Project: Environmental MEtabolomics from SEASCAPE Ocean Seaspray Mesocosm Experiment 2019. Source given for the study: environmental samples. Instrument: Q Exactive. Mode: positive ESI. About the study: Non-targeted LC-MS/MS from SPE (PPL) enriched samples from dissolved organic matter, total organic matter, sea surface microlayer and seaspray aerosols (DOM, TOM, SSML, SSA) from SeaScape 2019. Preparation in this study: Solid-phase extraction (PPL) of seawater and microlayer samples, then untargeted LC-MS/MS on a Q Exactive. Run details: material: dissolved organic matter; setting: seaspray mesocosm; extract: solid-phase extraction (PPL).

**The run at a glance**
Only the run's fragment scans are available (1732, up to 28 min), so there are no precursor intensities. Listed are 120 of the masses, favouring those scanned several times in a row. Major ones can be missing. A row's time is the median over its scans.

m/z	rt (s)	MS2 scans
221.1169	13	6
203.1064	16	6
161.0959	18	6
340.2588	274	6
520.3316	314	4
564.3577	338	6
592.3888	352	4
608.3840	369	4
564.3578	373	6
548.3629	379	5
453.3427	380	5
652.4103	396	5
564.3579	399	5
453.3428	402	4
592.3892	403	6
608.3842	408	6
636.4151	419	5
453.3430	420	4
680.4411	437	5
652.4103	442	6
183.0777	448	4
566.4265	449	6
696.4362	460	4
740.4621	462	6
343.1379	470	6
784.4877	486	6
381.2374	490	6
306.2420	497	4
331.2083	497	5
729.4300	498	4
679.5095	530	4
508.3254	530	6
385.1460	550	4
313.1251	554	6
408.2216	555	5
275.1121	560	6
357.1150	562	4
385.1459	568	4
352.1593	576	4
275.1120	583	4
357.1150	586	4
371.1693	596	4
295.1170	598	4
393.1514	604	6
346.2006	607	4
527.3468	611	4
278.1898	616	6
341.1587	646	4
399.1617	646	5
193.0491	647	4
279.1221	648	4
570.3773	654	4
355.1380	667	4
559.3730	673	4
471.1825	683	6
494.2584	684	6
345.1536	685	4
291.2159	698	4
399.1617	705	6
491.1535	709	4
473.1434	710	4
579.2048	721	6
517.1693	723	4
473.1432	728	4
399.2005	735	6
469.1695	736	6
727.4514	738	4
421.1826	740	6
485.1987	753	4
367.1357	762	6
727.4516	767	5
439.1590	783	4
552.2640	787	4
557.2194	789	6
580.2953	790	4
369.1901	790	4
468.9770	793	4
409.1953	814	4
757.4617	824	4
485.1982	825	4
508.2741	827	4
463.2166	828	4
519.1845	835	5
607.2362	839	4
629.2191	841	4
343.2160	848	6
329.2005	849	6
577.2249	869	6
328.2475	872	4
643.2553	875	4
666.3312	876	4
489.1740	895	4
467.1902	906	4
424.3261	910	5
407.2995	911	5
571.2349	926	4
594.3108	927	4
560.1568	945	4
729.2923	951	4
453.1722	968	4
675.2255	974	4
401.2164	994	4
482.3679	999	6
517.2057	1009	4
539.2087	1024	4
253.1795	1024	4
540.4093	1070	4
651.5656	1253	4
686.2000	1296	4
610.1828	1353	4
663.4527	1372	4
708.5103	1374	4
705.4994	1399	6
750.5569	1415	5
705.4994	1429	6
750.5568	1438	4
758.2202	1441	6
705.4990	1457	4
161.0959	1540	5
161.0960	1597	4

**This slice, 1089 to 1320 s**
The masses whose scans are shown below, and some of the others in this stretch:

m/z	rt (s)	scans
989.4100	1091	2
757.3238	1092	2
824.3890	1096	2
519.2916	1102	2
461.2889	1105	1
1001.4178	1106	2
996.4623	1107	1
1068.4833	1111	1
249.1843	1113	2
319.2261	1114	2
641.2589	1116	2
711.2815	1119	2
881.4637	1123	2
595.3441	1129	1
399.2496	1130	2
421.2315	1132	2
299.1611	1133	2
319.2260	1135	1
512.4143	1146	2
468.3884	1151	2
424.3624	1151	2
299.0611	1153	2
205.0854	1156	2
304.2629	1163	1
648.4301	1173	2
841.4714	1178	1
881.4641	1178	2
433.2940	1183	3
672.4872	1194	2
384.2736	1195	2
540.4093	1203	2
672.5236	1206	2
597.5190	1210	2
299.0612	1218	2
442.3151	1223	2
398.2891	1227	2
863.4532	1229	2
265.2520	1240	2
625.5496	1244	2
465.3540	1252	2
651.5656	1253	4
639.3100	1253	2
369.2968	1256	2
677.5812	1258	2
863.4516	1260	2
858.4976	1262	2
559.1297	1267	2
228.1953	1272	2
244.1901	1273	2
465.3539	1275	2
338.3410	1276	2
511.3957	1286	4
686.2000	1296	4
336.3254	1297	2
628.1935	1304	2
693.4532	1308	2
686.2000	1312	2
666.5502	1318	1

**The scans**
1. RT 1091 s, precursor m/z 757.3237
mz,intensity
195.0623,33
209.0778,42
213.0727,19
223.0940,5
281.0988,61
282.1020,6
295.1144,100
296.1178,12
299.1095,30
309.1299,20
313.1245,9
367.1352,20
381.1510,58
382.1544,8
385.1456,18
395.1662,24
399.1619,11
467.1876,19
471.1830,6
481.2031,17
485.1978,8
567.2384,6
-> Likely formula C34H54O17 ([M+Na]+, ion C34H54NaO17+). (p = 0.93). Likely class: Carboxylic acids and derivatives.
Peak assignments:
- 195.0623: C8H12NaO4+
- 209.0778: C9H14NaO4+
- 213.0727: C8H14NaO5+
- 223.0940: C10H16NaO4+
- 281.0988: C12H18NaO6+
- 295.1144: C13H20NaO6+
- 299.1095: C12H20NaO7+
- 309.1299: C14H22NaO6+
- 313.1245: C13H22NaO7+
- 367.1352: C16H24NaO8+
- 381.1510: C17H26NaO8+
- 385.1456: C16H26NaO9+
- 395.1662: C18H28NaO8+
- 399.1619: C17H28NaO9+
- 467.1876: C21H32NaO10+
- 471.1830: C20H32NaO11+
- 481.2031: C22H34NaO10+
- 485.1978: C21H34NaO11+
- 567.2384: C26H40NaO12+

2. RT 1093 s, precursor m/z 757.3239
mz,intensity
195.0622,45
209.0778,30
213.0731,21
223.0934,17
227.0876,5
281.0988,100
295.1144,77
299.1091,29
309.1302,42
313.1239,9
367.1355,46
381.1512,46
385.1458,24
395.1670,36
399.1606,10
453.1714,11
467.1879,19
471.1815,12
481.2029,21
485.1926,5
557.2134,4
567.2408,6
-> Likely formula C34H54O17 ([M+Na]+, ion C34H54NaO17+). (p = 0.93). Likely class: Carboxylic acids and derivatives.
Peak assignments:
- 195.0622: C8H12NaO4+
- 209.0778: C9H14NaO4+
- 213.0731: C8H14NaO5+
- 223.0934: C10H16NaO4+
- 227.0876: C9H16NaO5+
- 281.0988: C12H18NaO6+
- 295.1144: C13H20NaO6+
- 299.1091: C12H20NaO7+
- 309.1302: C14H22NaO6+
- 313.1239: C13H22NaO7+
- 367.1355: C16H24NaO8+
- 381.1512: C17H26NaO8+
- 385.1458: C16H26NaO9+
- 395.1670: C18H28NaO8+
- 399.1606: C17H28NaO9+
- 453.1714: C20H30NaO10+
- 467.1879: C21H32NaO10+
- 471.1815: C20H32NaO11+
- 481.2029: C22H34NaO10+

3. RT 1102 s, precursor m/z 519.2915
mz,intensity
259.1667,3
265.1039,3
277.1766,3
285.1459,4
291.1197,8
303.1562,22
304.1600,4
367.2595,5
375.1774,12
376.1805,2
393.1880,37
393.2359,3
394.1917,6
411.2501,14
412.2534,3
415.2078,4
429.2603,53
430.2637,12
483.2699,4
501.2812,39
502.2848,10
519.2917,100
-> Likely formula C27H44O8 ([M+Na]+, ion C27H44NaO8+). (p = 0.98).
Peak assignments:
- 259.1667: C15H24NaO2+
- 265.1039: C12H18NaO5+
- 277.1766: C15H26NaO3+
- 285.1459: C16H22NaO3+
- 291.1197: C14H20NaO5+
- 303.1562: C16H24NaO4+
- 367.2595: C23H36NaO2+
- 375.1774: C19H28NaO6+
- 393.1880: C19H30NaO7+
- 411.2501: C24H36NaO4+
- 415.2078: C22H32NaO6+
- 429.2603: C24H38NaO5+
- 501.2812: C27H42NaO7+
- 519.2917: C27H44NaO8+ precursor

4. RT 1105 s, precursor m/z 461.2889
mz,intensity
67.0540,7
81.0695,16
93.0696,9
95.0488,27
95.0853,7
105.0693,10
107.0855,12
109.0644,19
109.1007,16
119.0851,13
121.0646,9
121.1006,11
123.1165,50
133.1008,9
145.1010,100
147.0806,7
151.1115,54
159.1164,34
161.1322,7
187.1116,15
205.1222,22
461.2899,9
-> Ion formula C27H41O6+; adduct and structure open. (p = 0.98).
Peak assignments:
- 67.0540: C5H7+
- 81.0695: C6H9+
- 93.0696: C7H9+
- 95.0488: C6H7O+
- 95.0853: C7H11+
- 105.0693: C8H9+
- 107.0855: C8H11+
- 109.0644: C7H9O+
- 109.1007: C8H13+
- 119.0851: C9H11+
- 121.0646: C8H9O+
- 121.1006: C9H13+
- 123.1165: C9H15+
- 133.1008: C10H13+
- 145.1010: C11H13+
- 147.0806: C10H11O+
- 151.1115: C10H15O+
- 159.1164: C12H15+
- 161.1322: C12H17+
- 187.1116: C13H15O+
- 205.1222: C13H17O2+
- 461.2899: C27H41O6+ precursor

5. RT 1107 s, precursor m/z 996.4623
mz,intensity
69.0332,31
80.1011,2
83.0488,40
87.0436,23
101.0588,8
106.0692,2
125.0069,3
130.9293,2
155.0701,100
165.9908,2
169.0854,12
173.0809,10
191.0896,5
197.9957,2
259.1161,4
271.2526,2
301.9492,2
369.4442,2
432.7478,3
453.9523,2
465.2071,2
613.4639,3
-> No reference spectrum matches. No confident formula. Low-mass fragments fit 169.0854 C9H13O3+, 155.0701 C8H11O3+, 87.0436 C4H7O2+, 83.0488 C5H7O+, 69.0332 C4H5O+.

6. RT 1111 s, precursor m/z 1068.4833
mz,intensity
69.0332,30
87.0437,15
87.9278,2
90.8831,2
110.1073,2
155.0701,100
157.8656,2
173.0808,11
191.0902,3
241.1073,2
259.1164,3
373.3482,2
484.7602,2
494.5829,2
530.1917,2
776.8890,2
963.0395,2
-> Likely formula C48H74O25 ([M+NH4]+, ion C48H78NO25+). This ion alone may not settle the call. (p = 0.78).
Peak assignments:
- 69.0332: C4H5O+
- 87.0437: C4H7O2+
- 155.0701: C8H11O3+
- 173.0808: C8H13O4+

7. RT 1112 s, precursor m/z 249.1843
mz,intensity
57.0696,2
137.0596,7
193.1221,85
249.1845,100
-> Ion formula C16H25O2+; adduct and structure open. (p = 1.00).
Peak assignments:
- 137.0596: C8H9O2+
- 193.1221: C12H17O2+
- 249.1845: C16H25O2+ precursor

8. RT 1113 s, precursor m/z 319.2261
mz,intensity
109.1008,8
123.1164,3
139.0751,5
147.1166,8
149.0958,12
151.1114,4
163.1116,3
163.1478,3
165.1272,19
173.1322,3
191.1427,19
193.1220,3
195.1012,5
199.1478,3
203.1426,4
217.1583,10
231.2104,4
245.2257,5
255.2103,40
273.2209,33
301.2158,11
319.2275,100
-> Likely formula C20H30O3 ([M+H]+, ion C20H31O3+). (p = 0.95). Likely class: Prenol lipids.
Peak assignments:
- 109.1008: C8H13+
- 123.1164: C9H15+
- 139.0751: C8H11O2+
- 147.1166: C11H15+
- 149.0958: C10H13O+
- 151.1114: C10H15O+
- 163.1116: C11H15O+
- 163.1478: C12H19+
- 165.1272: C11H17O+
- 173.1322: C13H17+
- 191.1427: C13H19O+
- 193.1220: C12H17O2+
- 195.1012: C11H15O3+
- 199.1478: C15H19+
- 203.1426: C14H19O+
- 217.1583: C15H21O+
- 231.2104: C17H27+
- 245.2257: C18H29+
- 255.2103: C19H27+
- 273.2209: C19H29O+
- 301.2158: C20H29O2+
- 319.2275: C20H31O3+ precursor

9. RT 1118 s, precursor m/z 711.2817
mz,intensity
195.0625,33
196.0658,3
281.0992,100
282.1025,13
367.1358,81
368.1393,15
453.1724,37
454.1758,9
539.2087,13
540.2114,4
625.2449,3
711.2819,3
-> Ion formula C32H48NaO16+; adduct and structure open. (p = 0.99).
Peak assignments:
- 195.0625: C8H12NaO4+
- 281.0992: C12H18NaO6+
- 367.1358: C16H24NaO8+
- 453.1724: C20H30NaO10+
- 539.2087: C24H36NaO12+
- 711.2819: C32H48NaO16+ precursor

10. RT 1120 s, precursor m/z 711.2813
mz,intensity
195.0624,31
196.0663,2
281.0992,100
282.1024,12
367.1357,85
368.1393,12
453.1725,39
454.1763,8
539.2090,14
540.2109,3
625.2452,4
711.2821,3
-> Ion formula C32H48NaO16+; adduct and structure open. (p = 0.99).
Peak assignments:
- 195.0624: C8H12NaO4+
- 281.0992: C12H18NaO6+
- 367.1357: C16H24NaO8+
- 453.1725: C20H30NaO10+
- 539.2090: C24H36NaO12+
- 625.2452: C28H42NaO14+
- 711.2821: C32H48NaO16+ precursor

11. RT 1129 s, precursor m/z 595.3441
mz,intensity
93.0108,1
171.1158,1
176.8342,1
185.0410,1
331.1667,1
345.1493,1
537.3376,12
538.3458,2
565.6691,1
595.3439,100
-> Likely formula C30H52O10 ([M+Na]+, ion C30H52NaO10+). (p = 0.97).
Chance of each structure for C30H52O10 [M+Na]+:
- 0.34 CCCCCCCCc1ccc(OCCOCCOCCOCCOCCOCCOCCOCC(=O)O)cc1
- 0.10 CC(C)(C)CC(C)(C)c1ccc(OCCOCCOCCOCCOCCOCCOCCOCC(=O)O)cc1 (in silico)
- 0.56 something else
Peak assignments:
- 171.1158: C13H15+
- 185.0410: C6H10NaO5+
- 537.3376: C28H50NaO8+
- 595.3439: C30H52NaO10+ precursor

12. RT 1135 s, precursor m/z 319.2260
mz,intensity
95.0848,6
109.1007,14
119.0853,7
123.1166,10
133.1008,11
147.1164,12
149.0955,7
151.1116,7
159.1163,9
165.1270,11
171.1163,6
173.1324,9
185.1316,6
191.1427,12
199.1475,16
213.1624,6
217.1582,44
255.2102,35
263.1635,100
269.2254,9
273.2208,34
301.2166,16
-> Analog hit: 7-oxo-13-epi-pimara-8,15-dien-18-oic acid | C=CC1(C)CCC2=C(C1)C(=O)CC1C(C)(C(=O)O)CCCC21C | [M+H]+ | delta +2.0157 | +H2. (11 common, 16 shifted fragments) Likely C20H30O3, observed as [M+H]+. The formula is firmer than the structure.
Peak assignments:
- 95.0848: C7H11+
- 109.1007: C8H13+
- 123.1166: C9H15+
- 147.1164: C11H15+
- 149.0955: C10H13O+
- 151.1116: C10H15O+
- 159.1163: C12H15+
- 165.1270: C11H17O+
- 171.1163: C13H15+
- 173.1324: C13H17+
- 191.1427: C13H19O+
- 199.1475: C15H19+
- 213.1624: C16H21+
- 217.1582: C15H21O+
- 255.2102: C19H27+
- 263.1635: C16H23O3+
- 273.2208: C19H29O+

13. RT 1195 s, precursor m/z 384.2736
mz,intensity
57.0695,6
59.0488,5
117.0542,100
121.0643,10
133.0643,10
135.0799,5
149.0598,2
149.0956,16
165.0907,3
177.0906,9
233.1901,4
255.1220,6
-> Ion formula C21H38NO5+; adduct and structure open. (p = 1.00). Likely class: Benzene and substituted derivatives.
Peak assignments:
- 57.0695: C4H9+
- 59.0488: C3H7O+
- 117.0542: C5H9O3+
- 121.0643: C8H9O+
- 133.0643: C9H9O+
- 135.0799: C9H11O+
- 149.0956: C10H13O+
- 177.0906: C11H13O2+
- 233.1901: C16H25O+
- 255.1220: C13H19O5+

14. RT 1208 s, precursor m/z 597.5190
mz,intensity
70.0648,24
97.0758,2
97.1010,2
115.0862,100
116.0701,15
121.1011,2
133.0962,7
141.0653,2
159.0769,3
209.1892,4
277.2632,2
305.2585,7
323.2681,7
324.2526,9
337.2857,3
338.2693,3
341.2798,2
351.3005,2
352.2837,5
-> Likely formula C35H68N2O5 ([M+H]+, ion C35H69N2O5+). (p = 0.98). Likely class: Carboxylic acids and derivatives.
Chance of each structure for C35H68N2O5 [M+H]+:
- 0.17 CCCCCCCCCCCCCCCC(=O)OC(CCCCCCCCCCC)CC(=O)NC(CCCN)C(=O)O (in silico)
- 0.13 CCCCCCCCCCCCCCCC(=O)OC(CCCCCC)CCCCCCC(=O)NC(CCCN)C(=O)O
- 0.70 something else
Peak assignments:
- 70.0648: C4H8N+
- 115.0862: C5H11N2O+
- 116.0701: C5H10NO2+
- 133.0962: C5H13N2O2+
- 209.1892: C14H25O+
- 305.2585: C19H33N2O+
- 323.2681: C19H35N2O2+
- 324.2526: C19H34NO3+
- 352.2837: C21H38NO3+

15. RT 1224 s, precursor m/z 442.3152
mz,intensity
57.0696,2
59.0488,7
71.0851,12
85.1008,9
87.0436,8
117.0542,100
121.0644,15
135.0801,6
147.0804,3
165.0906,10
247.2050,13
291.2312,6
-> Ion formula C24H44NO6+; adduct and structure open. (p = 1.00). Likely class: Phenol ethers.
Peak assignments:
- 59.0488: C3H7O+
- 71.0851: C5H11+
- 85.1008: C6H13+
- 87.0436: C4H7O2+
- 117.0542: C5H9O3+
- 121.0644: C8H9O+
- 135.0801: C9H11O+
- 165.0906: C10H13O2+
- 247.2050: C17H27O+
- 291.2312: C19H31O2+

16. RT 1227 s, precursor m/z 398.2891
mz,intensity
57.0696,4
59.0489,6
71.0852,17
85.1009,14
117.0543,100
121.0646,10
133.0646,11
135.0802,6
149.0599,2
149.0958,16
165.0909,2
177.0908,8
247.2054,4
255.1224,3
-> Ion formula C22H40NO5+; adduct and structure open. (p = 1.00). Likely class: Phenol ethers.
Peak assignments:
- 57.0696: C4H9+
- 59.0489: C3H7O+
- 71.0852: C5H11+
- 85.1009: C6H13+
- 117.0543: C5H9O3+
- 121.0646: C8H9O+
- 133.0646: C9H9O+
- 135.0802: C9H11O+
- 149.0958: C10H13O+
- 177.0908: C11H13O2+
- 247.2054: C17H27O+

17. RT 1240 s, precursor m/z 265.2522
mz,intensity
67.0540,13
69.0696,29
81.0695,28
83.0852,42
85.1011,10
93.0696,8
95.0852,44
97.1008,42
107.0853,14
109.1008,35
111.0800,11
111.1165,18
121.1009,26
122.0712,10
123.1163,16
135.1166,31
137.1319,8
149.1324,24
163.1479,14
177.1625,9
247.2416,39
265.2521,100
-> Ion formula C18H33O+; adduct and structure open. (p = 1.00). Likely class: Fatty Acyls.
Peak assignments:
- 67.0540: C5H7+
- 69.0696: C5H9+
- 81.0695: C6H9+
- 83.0852: C6H11+
- 85.1011: C6H13+
- 93.0696: C7H9+
- 95.0852: C7H11+
- 97.1008: C7H13+
- 107.0853: C8H11+
- 109.1008: C8H13+
- 111.0800: C7H11O+
- 111.1165: C8H15+
- 121.1009: C9H13+
- 123.1163: C9H15+
- 135.1166: C10H15+
- 137.1319: C10H17+
- 149.1324: C11H17+
- 163.1479: C12H19+
- 177.1625: C13H21+
- 247.2416: C18H31+
- 265.2521: C18H33O+ precursor

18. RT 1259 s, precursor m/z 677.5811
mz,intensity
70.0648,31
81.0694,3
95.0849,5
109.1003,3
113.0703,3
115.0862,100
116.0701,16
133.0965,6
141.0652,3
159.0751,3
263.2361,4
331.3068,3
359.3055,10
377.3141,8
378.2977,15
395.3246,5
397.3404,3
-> Likely formula C41H76N2O5 ([M+H]+, ion C41H77N2O5+). (p = 0.88). Likely class: Carboxylic acids and derivatives.
Chance of each structure for C41H76N2O5 [M+H]+:
- 0.06 CCCCCCCCC=CCCCCCCCC(=O)OC(C=CCCCCCCCC)CCCCCCC(=O)NC(CCCN)C(=O)O
- 0.05 CCCCCCCCC=CCCCCCCCC(=O)OC(CCCCCC=CCCCCCCCC)CC(=O)NC(CCCN)C(=O)O (in silico)
- 0.89 something else
Peak assignments:
- 70.0648: C4H8N+
- 95.0849: C7H11+
- 115.0862: C5H11N2O+
- 116.0701: C5H10NO2+
- 133.0965: C5H13N2O2+
- 263.2361: C18H31O+
- 359.3055: C23H39N2O+

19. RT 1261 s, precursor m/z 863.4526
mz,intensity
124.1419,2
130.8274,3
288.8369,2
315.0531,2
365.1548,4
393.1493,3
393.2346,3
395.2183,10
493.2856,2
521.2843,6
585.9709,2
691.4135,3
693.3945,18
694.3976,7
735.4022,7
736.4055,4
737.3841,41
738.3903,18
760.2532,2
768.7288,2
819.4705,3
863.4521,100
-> Likely formula C47H68O13 ([M+Na]+, ion C47H68NaO13+). This ion alone may not settle the call. (p = 0.92).
Peak assignments:
- 315.0531: C7H16NaO12+
- 395.2183: C23H32NaO4+
- 693.3945: C39H58NaO9+
- 737.3841: C40H58NaO11+
- 863.4521: C47H68NaO13+ precursor

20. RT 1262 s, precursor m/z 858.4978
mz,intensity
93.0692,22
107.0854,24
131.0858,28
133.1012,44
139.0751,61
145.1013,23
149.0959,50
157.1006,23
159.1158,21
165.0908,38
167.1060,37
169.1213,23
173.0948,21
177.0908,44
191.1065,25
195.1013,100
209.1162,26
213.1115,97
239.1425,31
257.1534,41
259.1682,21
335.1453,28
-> Comes out with scan 19, and together they fit one molecule, C47H68O13, as [M+Na]+ there and [M+NH4]+ here. So this ion is probably C47H72NO13+.
Peak assignments:
- 93.0692: C7H9+
- 107.0854: C8H11+
- 131.0858: C10H11+
- 133.1012: C10H13+
- 139.0751: C8H11O2+
- 145.1013: C11H13+
- 149.0959: C10H13O+
- 157.1006: C12H13+
- 159.1158: C12H15+
- 165.0908: C10H13O2+
- 167.1060: C10H15O2+
- 169.1213: C10H17O2+
- 173.0948: C12H13O+
- 177.0908: C11H13O2+
- 191.1065: C12H15O2+
- 195.1013: C11H15O3+
- 209.1162: C12H17O3+
- 213.1115: C11H17O4+
- 239.1425: C17H19O+
- 257.1534: C17H21O2+
- 259.1682: C17H23O2+

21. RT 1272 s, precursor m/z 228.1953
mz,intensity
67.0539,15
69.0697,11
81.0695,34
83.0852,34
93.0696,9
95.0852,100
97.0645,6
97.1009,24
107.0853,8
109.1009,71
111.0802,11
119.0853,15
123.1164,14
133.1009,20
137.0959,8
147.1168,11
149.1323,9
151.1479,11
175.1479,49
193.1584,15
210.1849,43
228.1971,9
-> Ion formula C13H26NO2+; adduct and structure open. (p = 1.00). Likely class: Fatty Acyls.
Peak assignments:
- 67.0539: C5H7+
- 69.0697: C5H9+
- 81.0695: C6H9+
- 83.0852: C6H11+
- 93.0696: C7H9+
- 95.0852: C7H11+
- 97.0645: C6H9O+
- 97.1009: C7H13+
- 107.0853: C8H11+
- 109.1009: C8H13+
- 111.0802: C7H11O+
- 119.0853: C9H11+
- 123.1164: C9H15+
- 133.1009: C10H13+
- 147.1168: C11H15+
- 149.1323: C11H17+
- 151.1479: C11H19+
- 175.1479: C13H19+
- 193.1584: C13H21O+
- 210.1849: C13H24NO+
- 228.1971: C13H26NO2+ precursor

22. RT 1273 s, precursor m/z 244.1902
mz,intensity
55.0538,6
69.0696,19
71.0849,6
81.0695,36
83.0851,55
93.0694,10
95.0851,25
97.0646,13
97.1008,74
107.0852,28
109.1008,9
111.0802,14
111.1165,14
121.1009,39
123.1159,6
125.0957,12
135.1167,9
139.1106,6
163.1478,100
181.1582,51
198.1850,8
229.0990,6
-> Ion formula C13H26NO3+; adduct and structure open. (p = 1.00).
Peak assignments:
- 55.0538: C4H7+
- 69.0696: C5H9+
- 71.0849: C5H11+
- 81.0695: C6H9+
- 83.0851: C6H11+
- 93.0694: C7H9+
- 95.0851: C7H11+
- 97.0646: C6H9O+
- 97.1008: C7H13+
- 107.0852: C8H11+
- 109.1008: C8H13+
- 111.0802: C7H11O+
- 111.1165: C8H15+
- 121.1009: C9H13+
- 123.1159: C9H15+
- 125.0957: C8H13O+
- 135.1167: C10H15+
- 139.1106: C9H15O+
- 163.1478: C12H19+
- 181.1582: C12H21O+
- 198.1850: C12H24NO+

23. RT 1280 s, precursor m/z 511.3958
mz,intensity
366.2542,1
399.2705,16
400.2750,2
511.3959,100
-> Ion formula C28H56NaO6+; adduct and structure open. (p = 0.95).
Peak assignments:
- 399.2705: C20H40NaO6+
- 511.3959: C28H56NaO6+ precursor

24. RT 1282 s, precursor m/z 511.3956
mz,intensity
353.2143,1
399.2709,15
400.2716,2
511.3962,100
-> Ion formula C28H56NaO6+; adduct and structure open. (p = 0.98).
Peak assignments:
- 399.2709: C20H40NaO6+
- 511.3962: C28H56NaO6+ precursor

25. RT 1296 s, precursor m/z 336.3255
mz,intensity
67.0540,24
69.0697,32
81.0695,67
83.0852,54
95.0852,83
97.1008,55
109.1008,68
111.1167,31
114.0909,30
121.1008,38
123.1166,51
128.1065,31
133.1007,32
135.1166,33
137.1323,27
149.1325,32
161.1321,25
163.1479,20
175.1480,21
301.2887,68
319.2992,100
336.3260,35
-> Likely formula C22H41NO ([M+H]+, ion C22H42NO+). (p = 0.94).
Peak assignments:
- 67.0540: C5H7+
- 69.0697: C5H9+
- 81.0695: C6H9+
- 83.0852: C6H11+
- 95.0852: C7H11+
- 97.1008: C7H13+
- 109.1008: C8H13+
- 111.1167: C8H15+
- 114.0909: C6H12NO+
- 121.1008: C9H13+
- 123.1166: C9H15+
- 128.1065: C7H14NO+
- 133.1007: C10H13+
- 135.1166: C10H15+
- 137.1323: C10H17+
- 149.1325: C11H17+
- 161.1321: C12H17+
- 163.1479: C12H19+
- 175.1480: C13H19+
- 301.2887: C22H37+
- 319.2992: C22H39O+
- 336.3260: C22H42NO+ precursor

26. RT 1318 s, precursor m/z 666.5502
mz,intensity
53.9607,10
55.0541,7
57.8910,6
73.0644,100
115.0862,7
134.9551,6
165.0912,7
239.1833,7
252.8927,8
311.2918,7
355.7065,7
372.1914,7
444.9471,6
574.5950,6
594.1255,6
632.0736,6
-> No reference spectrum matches. No confident formula. Low-mass fragments fit 115.0862 C5H11N2O+, 73.0644 C4H9O+, 55.0541 C4H7+.

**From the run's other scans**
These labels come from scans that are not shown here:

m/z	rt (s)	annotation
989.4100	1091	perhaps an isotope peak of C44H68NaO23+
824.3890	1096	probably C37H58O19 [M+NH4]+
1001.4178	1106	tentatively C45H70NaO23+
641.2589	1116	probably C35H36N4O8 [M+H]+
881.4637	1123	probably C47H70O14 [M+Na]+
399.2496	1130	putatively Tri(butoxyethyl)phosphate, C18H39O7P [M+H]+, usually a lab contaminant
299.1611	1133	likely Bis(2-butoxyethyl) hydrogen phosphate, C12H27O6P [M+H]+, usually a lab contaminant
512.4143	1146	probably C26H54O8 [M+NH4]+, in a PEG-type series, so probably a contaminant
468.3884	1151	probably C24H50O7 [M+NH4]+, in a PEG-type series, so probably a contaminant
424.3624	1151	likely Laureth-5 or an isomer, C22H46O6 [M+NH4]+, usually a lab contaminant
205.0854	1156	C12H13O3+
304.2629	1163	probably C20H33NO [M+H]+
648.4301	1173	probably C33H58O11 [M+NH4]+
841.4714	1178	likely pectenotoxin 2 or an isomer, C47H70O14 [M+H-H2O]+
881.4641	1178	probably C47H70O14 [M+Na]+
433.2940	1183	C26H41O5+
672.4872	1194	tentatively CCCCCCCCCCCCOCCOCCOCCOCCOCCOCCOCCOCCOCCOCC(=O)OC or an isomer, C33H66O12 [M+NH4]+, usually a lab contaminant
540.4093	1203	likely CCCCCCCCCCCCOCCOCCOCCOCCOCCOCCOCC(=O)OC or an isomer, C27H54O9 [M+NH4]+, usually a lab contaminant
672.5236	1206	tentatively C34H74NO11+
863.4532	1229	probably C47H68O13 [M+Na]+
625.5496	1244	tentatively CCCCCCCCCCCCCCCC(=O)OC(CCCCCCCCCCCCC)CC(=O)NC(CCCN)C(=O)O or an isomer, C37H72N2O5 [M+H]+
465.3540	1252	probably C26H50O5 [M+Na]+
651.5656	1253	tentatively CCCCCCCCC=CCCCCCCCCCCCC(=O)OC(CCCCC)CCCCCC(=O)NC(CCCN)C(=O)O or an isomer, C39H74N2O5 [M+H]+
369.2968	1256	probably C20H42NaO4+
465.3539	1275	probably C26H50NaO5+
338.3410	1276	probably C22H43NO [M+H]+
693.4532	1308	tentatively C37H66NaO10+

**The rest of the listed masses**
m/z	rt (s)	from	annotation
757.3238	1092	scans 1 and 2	probably C34H54O17 [M+Na]+
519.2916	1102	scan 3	probably C27H44O8 [M+Na]+
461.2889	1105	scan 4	C27H41O6+
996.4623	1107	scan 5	no label
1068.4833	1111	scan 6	probably C48H74O25 [M+NH4]+
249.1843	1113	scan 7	C16H25O2+
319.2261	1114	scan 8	probably C20H30O3 [M+H]+
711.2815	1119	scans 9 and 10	C32H48NaO16+
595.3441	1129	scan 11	probably C30H52O10 [M+Na]+
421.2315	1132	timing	probably [M+Na]+ of the molecule that gives 399.2496 (putatively Tri(butoxyethyl)phosphate), usually a lab contaminant
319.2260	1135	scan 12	probably C20H30O3 [M+H]+
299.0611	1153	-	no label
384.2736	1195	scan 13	C21H38NO5+
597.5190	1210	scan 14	probably C35H68N2O5 [M+H]+
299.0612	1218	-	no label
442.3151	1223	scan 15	C24H44NO6+
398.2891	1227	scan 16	C22H40NO5+
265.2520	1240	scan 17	C18H33O+
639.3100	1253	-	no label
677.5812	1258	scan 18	probably C41H76N2O5 [M+H]+
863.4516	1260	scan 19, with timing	probably [M+Na]+ of the molecule that gives 858.4976 (C47H68O13)
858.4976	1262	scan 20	probably C47H68O13 [M+NH4]+
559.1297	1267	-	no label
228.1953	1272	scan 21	C13H26NO2+
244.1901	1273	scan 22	C13H26NO3+
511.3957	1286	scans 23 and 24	C28H56NaO6+
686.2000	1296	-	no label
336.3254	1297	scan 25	probably C22H41NO [M+H]+
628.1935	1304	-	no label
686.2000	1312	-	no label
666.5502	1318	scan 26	no label

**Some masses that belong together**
- At 1130 s, 2 masses probably come from one molecule, putatively Tri(butoxyethyl)phosphate (C18H39O7P), usually a lab contaminant: 399.2496 [M+H]+ and 421.2315 [M+Na]+.
- At 1262 s, 2 masses probably come from one molecule, C47H68O13: 858.4976 [M+NH4]+ and 863.4516 [M+Na]+.